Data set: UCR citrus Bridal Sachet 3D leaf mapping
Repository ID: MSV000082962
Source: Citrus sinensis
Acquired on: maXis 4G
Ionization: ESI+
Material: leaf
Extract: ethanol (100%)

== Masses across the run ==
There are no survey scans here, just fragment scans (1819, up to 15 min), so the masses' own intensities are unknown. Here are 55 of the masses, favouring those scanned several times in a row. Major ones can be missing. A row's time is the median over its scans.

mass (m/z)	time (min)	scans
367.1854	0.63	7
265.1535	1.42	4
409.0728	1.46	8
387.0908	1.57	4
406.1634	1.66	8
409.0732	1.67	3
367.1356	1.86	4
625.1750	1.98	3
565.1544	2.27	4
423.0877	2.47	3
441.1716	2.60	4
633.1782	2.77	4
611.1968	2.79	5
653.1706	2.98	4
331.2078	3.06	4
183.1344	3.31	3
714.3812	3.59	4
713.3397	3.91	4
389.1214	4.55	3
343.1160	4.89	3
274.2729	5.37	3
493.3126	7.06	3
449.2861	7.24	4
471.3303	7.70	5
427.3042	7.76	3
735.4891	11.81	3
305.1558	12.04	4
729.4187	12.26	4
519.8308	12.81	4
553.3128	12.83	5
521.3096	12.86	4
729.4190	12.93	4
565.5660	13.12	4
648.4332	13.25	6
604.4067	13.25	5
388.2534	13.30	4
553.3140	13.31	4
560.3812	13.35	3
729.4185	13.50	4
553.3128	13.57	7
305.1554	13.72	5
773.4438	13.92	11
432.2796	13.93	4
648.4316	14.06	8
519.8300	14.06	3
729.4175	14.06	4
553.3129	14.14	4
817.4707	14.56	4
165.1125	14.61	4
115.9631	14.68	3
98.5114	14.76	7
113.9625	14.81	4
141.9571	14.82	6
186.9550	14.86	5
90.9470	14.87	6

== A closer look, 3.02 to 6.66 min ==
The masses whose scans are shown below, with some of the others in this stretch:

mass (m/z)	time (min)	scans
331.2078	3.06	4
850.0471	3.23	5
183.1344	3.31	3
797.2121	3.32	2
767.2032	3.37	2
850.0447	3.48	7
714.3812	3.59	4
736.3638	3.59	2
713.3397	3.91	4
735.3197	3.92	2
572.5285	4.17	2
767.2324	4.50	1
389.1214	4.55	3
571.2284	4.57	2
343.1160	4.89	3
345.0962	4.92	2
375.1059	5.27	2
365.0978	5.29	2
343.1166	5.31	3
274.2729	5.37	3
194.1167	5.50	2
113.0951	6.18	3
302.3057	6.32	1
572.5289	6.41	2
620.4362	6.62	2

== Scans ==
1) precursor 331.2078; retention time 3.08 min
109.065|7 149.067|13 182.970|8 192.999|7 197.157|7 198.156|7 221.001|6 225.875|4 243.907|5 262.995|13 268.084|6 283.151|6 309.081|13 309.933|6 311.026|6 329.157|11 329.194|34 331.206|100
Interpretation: Composition C15H32NaO6+; not identified further. This ion alone may not settle the call.

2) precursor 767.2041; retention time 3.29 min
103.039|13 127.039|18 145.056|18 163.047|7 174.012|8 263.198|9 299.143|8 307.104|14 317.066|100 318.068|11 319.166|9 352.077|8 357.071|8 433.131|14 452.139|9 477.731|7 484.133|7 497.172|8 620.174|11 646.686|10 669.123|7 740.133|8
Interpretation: Best ion formula, uncertain: C34H39O20+.
Peak assignments:
103.039: C4H7O3+
127.039: C6H7O3+
263.198: C17H27O2+
299.143: C22H19O+
307.104: C12H19O9+
317.066: C16H13O7+
319.166: C22H23O2+
433.131: C18H25O12+
669.123: C28H29O19+ loss of C6H10O

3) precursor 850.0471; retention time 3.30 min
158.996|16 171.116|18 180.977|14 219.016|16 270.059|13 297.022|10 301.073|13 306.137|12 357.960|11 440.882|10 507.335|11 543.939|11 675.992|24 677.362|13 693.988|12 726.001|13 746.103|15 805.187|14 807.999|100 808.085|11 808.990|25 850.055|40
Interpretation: Precursor loses C3H6 to 807.999. Small ions: 171.116 C13H15+. Formula: undetermined. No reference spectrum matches.

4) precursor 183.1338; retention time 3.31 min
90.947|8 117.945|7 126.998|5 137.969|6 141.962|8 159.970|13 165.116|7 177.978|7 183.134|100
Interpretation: Best ion formula, uncertain: C9H20NaO2+. This ion alone may not settle the call.

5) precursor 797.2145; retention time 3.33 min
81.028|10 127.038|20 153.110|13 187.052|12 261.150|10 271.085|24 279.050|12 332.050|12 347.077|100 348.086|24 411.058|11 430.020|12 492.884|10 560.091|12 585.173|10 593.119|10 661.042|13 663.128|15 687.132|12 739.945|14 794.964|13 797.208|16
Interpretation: C35H41O21+; most likely C35H40O21 as [M+H]+. No structure assigned. This scan alone may not settle the call.
Peak assignments:
127.038: C6H7O3+
261.150: C16H21O3+
279.050: C13H11O7+
411.058: C10H19O17+
585.173: C33H29O10+
593.119: C19H29O21+
663.128: C33H27O15+
687.132: C28H31O20+ loss of C7H10O
797.208: C35H41O21+ precursor

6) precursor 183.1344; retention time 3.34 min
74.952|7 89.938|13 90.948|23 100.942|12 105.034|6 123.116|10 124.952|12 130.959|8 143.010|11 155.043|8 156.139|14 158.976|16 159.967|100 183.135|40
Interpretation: Best ion formula, uncertain: C9H20NaO2+. This ion alone may not settle the call. Some main peaks are unassigned, so the spectrum may be mixed.

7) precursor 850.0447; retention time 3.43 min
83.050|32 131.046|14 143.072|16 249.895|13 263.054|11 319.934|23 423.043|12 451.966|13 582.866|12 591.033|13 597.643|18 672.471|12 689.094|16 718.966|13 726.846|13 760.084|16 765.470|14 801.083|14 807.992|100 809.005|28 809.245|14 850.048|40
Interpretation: Precursor loses C3H6 to 807.992. Small ions: 83.050 C5H7O+. Formula: undetermined. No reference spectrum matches.

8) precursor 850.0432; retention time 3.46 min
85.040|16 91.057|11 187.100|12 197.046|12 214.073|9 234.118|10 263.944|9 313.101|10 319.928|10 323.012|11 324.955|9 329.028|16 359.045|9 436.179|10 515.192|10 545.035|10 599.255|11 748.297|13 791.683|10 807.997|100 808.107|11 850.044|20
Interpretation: Precursor loses C3H6 to 807.997. Small ions: 85.040 C3H5N2O+. Formula: undetermined. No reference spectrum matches.

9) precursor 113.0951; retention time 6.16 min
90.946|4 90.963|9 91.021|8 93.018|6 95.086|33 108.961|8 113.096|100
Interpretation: Best ion formula, uncertain: C7H13O+.

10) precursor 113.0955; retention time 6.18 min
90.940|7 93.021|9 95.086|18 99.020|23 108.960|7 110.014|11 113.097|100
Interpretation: Composition C7H13O+; not identified further. This scan alone may not settle the call.

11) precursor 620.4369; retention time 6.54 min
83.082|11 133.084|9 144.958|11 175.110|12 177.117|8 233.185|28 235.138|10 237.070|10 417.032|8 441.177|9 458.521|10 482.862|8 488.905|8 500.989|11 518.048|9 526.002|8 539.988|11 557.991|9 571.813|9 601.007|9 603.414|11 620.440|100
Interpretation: Composition C32H62NO10+; not identified further. This scan alone may not settle the call.

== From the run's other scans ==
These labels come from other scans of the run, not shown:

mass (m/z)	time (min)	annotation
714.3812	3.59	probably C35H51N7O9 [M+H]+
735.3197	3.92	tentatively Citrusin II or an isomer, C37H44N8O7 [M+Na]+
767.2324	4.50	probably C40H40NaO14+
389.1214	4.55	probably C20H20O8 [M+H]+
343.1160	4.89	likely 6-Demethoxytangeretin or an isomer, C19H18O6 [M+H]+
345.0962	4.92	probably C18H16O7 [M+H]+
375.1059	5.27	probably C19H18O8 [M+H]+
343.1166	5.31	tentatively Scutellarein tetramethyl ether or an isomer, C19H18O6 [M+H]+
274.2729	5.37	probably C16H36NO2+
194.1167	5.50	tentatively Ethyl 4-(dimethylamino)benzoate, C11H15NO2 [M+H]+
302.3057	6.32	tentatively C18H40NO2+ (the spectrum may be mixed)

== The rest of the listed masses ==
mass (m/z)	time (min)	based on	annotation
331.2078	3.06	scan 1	probably C15H32NaO6+
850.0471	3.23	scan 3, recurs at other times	no label (perhaps background, or a peak's tail)
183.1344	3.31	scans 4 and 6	tentatively C9H20NaO2+
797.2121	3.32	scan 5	probably C35H40O21 [M+H]+
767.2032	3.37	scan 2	tentatively C34H39O20+
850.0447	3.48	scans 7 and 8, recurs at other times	no label (perhaps background, or a peak's tail)
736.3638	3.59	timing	probably [M+Na]+ of the molecule that gives 714.3812 (C35H51N7O9)
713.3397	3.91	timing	probably [M+H]+ of the molecule that gives 735.3197 (tentatively Citrusin II or an isomer)
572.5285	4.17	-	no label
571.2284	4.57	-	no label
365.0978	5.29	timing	probably [M+Na]+ of the molecule that gives 343.1166 (tentatively Scutellarein tetramethyl ether or an isomer)
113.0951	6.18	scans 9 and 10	tentatively C7H13O+
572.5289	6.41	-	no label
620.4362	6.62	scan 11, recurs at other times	probably C32H62NO10+ (perhaps background, or a peak's tail)

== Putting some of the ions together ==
- At 3.59 min, 2 masses probably come from one molecule, C35H51N7O9: 714.3812 [M+H]+ and 736.3638 [M+Na]+.
- At 3.92 min, 2 masses probably come from one molecule, tentatively Citrusin II or an isomer (C37H44N8O7): 735.3197 [M+Na]+ and 713.3397 [M+H]+.
- At 5.31 min, 2 masses probably come from one molecule, tentatively Scutellarein tetramethyl ether or an isomer (C19H18O6): 343.1166 [M+H]+ and 365.0978 [M+Na]+.